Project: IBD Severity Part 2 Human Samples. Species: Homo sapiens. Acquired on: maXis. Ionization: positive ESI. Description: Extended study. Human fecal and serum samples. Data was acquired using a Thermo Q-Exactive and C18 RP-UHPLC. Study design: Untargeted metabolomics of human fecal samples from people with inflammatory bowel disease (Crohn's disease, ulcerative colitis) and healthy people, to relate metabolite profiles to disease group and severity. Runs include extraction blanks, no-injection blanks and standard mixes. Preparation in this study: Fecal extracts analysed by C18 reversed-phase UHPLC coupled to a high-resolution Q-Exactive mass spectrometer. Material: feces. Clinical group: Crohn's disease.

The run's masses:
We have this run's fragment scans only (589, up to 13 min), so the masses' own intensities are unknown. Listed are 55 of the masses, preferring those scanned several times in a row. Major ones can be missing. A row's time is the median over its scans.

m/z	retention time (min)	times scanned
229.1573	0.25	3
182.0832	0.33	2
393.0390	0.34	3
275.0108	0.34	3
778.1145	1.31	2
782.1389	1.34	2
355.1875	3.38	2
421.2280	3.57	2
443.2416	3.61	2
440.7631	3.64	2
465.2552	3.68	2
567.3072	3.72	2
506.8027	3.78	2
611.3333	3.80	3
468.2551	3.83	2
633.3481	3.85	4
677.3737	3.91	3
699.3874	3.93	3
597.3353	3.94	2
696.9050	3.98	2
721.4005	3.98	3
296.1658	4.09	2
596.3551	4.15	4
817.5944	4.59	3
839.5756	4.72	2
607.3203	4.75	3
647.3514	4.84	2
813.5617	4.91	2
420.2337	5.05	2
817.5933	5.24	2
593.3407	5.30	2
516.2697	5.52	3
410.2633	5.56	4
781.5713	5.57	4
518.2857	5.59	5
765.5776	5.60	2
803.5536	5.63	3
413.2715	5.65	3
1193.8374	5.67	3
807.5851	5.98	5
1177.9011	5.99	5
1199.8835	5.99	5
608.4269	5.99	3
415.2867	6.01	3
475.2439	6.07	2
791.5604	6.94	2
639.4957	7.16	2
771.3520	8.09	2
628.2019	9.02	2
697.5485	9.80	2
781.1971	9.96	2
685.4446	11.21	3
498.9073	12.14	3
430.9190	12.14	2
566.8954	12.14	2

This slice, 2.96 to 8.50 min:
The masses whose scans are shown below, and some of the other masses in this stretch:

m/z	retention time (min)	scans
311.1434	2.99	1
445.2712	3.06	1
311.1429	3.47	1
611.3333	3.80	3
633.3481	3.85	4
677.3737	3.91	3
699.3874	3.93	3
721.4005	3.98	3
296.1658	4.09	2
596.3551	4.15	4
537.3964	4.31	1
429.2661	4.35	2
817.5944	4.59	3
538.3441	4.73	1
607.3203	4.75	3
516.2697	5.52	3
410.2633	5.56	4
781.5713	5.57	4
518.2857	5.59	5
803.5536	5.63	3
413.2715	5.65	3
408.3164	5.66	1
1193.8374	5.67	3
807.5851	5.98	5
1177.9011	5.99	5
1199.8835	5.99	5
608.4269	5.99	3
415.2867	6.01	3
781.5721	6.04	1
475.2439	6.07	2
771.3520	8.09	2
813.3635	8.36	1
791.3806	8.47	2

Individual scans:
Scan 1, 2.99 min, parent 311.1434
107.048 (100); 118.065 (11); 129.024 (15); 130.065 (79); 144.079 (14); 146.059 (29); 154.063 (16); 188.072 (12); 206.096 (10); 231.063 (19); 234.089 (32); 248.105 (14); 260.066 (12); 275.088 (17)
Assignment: Best ion formula, uncertain: C18H19N2O3+. This scan alone may not settle the call. (p = 0.82).
Structure candidates for C18H18N2O3 [M+H]+, most likely first:
  O=C(O)C(Cc1c[nH]c2ccccc12)NCc1ccc(O)cc1: 20%
  O=C(O)C(Cc1c[nH]c2ccccc12)NCc1ccccc1O: 3%
  something else: 77%
Fragment ions:
  107.048: C7H7O+
  118.065: C8H8N+
  130.065: C9H8N+
  144.079: C10H10N+
  146.059: C9H8NO+
  154.063: C11H8N+
  188.072: C11H10NO2+
  206.096: C15H12N+
  234.089: C16H12NO+ (C2H7NO2 lost)
  248.105: C17H14NO+ (CH5NO2 lost)

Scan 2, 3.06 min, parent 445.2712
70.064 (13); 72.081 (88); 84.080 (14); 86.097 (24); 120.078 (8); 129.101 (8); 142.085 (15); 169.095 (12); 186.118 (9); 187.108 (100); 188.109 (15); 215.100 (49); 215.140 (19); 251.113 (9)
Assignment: C20H37N4O7+; most likely C20H36N4O7 as [M+H]+. No structure assigned. (p = 0.82). Class: Polypeptides. This scan alone may not settle the call.
Structure candidates for C20H36N4O7 [M+H]+, most likely first:
  CC(C)CC(NC(=O)C(NC(=O)C(N)CC(=O)O)C(C)C)C(=O)NC(C(=O)O)C(C)C (in silico): 13%
  CCC(C)C(NC(=O)C(NC(=O)C(N)CC(=O)O)C(C)C)C(=O)NC(C(=O)O)C(C)C (in silico): 4%
  something else: 83%
Fragment ions:
  70.064: C4H8N+
  72.081: C4H10N+
  84.080: C5H10N+
  86.097: C5H12N+
  120.078: C8H10N+
  129.101: C6H13N2O+
  142.085: C7H12NO2+
  169.095: C8H13N2O2+
  187.108: C8H15N2O3+
  215.100: C9H15N2O4+
  251.113: C10H19O7+

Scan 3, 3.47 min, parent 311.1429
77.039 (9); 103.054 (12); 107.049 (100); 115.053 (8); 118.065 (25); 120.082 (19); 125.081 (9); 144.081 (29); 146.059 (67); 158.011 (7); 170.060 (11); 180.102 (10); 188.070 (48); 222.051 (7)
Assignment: C18H19N2O3+; most likely C18H18N2O3 as [M+H]+. No structure assigned. This scan alone may not settle the call. (p = 0.88).
Structure candidates for C18H18N2O3 [M+H]+, most likely first:
  O=C(O)C(Cc1c[nH]c2ccccc12)NCc1ccc(O)cc1: 27%
  something else: 73%
Fragment ions:
  77.039: C6H5+
  103.054: C8H7+
  107.049: C7H7O+
  115.053: C9H7+
  118.065: C8H8N+
  120.082: C8H10N+
  144.081: C10H10N+
  146.059: C9H8NO+
  170.060: C11H8NO+
  180.102: C10H14NO2+
  188.070: C11H10NO2+

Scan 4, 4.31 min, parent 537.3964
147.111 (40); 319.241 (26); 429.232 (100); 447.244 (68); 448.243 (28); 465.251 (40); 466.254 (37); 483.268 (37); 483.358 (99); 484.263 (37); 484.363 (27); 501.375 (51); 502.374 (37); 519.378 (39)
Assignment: C30H53N2O6+; most likely C30H52N2O6 as [M+H]+. No structure assigned.

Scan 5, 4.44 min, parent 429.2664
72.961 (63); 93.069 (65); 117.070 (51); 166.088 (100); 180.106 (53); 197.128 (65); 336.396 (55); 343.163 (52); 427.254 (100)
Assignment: Best ion formula, uncertain: C24H38NaO5+. This scan alone may not settle the call.

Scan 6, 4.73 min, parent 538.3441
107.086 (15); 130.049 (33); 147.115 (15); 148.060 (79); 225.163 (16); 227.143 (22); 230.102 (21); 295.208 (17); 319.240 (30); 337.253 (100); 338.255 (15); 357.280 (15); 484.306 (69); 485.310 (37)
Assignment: Likely Glu-CA, CC(CCC(=O)NC(CCC(=O)O)C(=O)O)C1CCC2C3C(O)CC4CC(O)CCC4(C)C3CC(O)C12C or a close isomer (C29H47NO8, [M+H]+). (p = 0.78). Class: Steroids and steroid derivatives. This scan alone may not settle the call.
Structure candidates for C29H47NO8 [M+H]+, most likely first:
  Glu-CA, CC(CCC(=O)NC(CCC(=O)O)C(=O)O)C1CCC2C3C(O)CC4CC(O)CCC4(C)C3CC(O)C12C: 30%
  something else: 70%
Fragment ions:
  107.086: C8H11+
  130.049: C5H8NO3+
  147.115: C11H15+
  148.060: C5H10NO4+
  225.163: C17H21+
  227.143: C16H19O+
  230.102: C10H16NO5+
  295.208: C14H31O6+
  337.253: C17H37O6+
  357.280: C24H37O2+
  484.306: C29H42NO5+ (3 H2O lost)
  485.310: C26H45O8+ (C3H3N lost)

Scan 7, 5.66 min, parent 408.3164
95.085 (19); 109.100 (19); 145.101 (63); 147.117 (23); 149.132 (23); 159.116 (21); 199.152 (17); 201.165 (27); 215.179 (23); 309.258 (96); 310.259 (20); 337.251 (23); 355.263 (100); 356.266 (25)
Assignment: Tentatively 12-Ketolithocholic acid, CC(CCC(=O)O)C1CCC2C3CCC4CC(O)CCC4(C)C3CC(=O)C12C or a related isomer (C24H38O4, [M+NH4]+). This scan alone may not settle the call. (p = 0.67).
Structure candidates for C24H38O4 [M+NH4]+, most likely first:
  12-Ketolithocholic acid, CC(CCC(=O)O)C1CCC2C3CCC4CC(O)CCC4(C)C3CC(=O)C12C: 42%
  7beta-Hydroxy-12-oxo-5beta-cholan-24-oic Acid, CC(CCC(=O)O)C1CCC2C3C(O)CC4CCCCC4(C)C3CC(=O)C12C: 4%
  7alpha-hydroxy-3-oxo-5beta-cholan-24-oate, CC(CCC(=O)O)C1CCC2C3C(O)CC4CC(=O)CCC4(C)C3CCC12C: 4%
  something else: 50%
Fragment ions:
  95.085: C7H11+
  109.100: C8H13+
  145.101: C11H13+
  147.117: C11H15+
  149.132: C11H17+
  159.116: C12H15+
  215.179: C16H23+
  309.258: C23H33+
  337.251: C24H33O+
  355.263: C24H35O2+ (2 H2O + NH3 lost)

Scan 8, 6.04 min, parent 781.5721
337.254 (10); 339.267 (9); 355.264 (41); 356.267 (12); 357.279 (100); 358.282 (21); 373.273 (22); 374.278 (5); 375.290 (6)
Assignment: Best ion formula, uncertain: C48H77O8+. This scan alone may not settle the call. (p = 0.65).
Structure candidates, most likely first:
  7alpha-hydroxy-3-oxo-5beta-cholan-24-oate, CC(CCC(=O)O)C1CCC2C3C(O)CC4CC(=O)CCC4(C)C3CCC12C as [2M+H]+: 6%
  CC(CCC(=O)O)C1CCC2C3C(O)CC4CC(OC(=O)CCC(C)C5CCC6C7C(O)CC8CC(O)CCC8(C)C7CC(=O)C56C)CCC4(C)C3CCC12C as [M+H]+: 3%
  12alpha-hydroxy-3-oxo-5beta-cholan-24-oate, CC(CCC(=O)O)C1CCC2C3CCC4CC(=O)CCC4(C)C3CC(O)C12C as [2M+H]+: 3%
  something else: 88%
Fragment ions:
  339.267: C24H35O+
  355.264: C24H35O2+
  357.279: C24H37O2+
  373.273: C24H37O3+
  375.290: C24H39O3+

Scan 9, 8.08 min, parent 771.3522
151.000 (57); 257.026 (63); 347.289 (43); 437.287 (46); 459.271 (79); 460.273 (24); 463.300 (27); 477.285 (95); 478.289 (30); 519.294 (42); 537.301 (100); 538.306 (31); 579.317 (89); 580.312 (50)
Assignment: Best ion formula, uncertain: C35H56NaO17+. (p = 0.69).
Fragment ions:
  151.000: C5H4NaO4+

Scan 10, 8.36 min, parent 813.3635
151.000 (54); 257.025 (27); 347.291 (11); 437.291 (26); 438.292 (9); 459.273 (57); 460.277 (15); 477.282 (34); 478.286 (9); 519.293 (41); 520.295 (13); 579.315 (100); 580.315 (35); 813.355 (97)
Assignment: Tentatively CCCCCCCCCCCCCCCCCC(=O)OCC(COC(=O)C(OC(C)=O)C(OC(C)=O)C(=O)O)OC(=O)C(OC(C)=O)C(OC(C)=O)C(=O)O or a related isomer (C37H58O18, [M+Na]+). (p = 0.56).
Fragment ions:
  437.291: C25H41O6+
  813.355: C37H58NaO18+ precursor

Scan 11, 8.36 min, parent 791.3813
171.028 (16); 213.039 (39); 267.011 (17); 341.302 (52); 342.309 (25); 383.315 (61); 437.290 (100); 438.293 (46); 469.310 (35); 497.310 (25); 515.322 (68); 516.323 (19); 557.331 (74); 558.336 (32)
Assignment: C37H59O18+; most likely C37H58O18 as [M+H]+. No structure assigned. Another ion of the same compound would help confirm this. (p = 0.72).
Fragment ions:
  171.028: C7H7O5+
  213.039: C9H9O6+
  267.011: C11H7O8+
  341.302: C21H41O3+
  383.315: C23H43O4+
  437.290: C25H41O6+
  469.310: C26H45O7+
  497.310: C27H45O8+
  515.322: C27H47O9+
  557.331: C29H49O10+

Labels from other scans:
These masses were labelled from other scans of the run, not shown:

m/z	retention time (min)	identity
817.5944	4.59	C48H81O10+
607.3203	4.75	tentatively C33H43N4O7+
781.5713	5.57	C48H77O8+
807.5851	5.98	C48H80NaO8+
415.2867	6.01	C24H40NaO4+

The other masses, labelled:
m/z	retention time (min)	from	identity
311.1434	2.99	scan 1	tentatively C18H19N2O3+
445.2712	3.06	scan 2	probably C20H36N4O7 [M+H]+
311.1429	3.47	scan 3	probably C18H18N2O3 [M+H]+
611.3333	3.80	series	probably an ethoxylated polymer, in a series 44.026 Da apart in neutral mass
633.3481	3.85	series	probably an ethoxylated polymer, in a series 44.026 Da apart in neutral mass
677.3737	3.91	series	probably an ethoxylated polymer, in a series 44.026 Da apart in neutral mass
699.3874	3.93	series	probably an ethoxylated polymer, in a series 44.026 Da apart in neutral mass
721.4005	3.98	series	probably an ethoxylated polymer, in a series 44.026 Da apart in neutral mass
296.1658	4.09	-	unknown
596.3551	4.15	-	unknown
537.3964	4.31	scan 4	probably C30H52N2O6 [M+H]+
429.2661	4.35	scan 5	tentatively C24H38NaO5+
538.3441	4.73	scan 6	likely Glu-CA or an isomer, C29H47NO8 [M+H]+
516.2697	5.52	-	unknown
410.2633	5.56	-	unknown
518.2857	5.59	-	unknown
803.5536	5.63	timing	probably [2M+Na]+ of the molecule that gives 408.3164 (tentatively 12-Ketolithocholic acid or an isomer)
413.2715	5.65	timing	probably [M+Na]+ of the molecule that gives 408.3164 (tentatively 12-Ketolithocholic acid or an isomer)
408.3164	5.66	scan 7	tentatively 12-Ketolithocholic acid or an isomer, C24H38O4 [M+NH4]+
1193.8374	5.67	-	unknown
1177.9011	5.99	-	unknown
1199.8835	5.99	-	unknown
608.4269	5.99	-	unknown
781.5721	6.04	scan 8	tentatively C48H77O8+
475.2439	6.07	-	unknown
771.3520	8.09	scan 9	tentatively C35H56NaO17+
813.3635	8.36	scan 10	tentatively CCCCCCCCCCCCCCCCCC(=O)OCC(COC(=O)C(OC(C)=O)C(OC(C)=O)C(=O)O)OC(=O)C(OC(C)=O)C(OC(C)=O)C(=O)O or an isomer, C37H58O18 [M+Na]+
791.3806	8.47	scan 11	probably C37H58O18 [M+H]+

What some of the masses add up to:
- At 5.66 min, 3 masses probably come from one molecule, tentatively 12-Ketolithocholic acid or an isomer (C24H38O4): 408.3164 [M+NH4]+, 413.2715 [M+Na]+ and 803.5536 [2M+Na]+.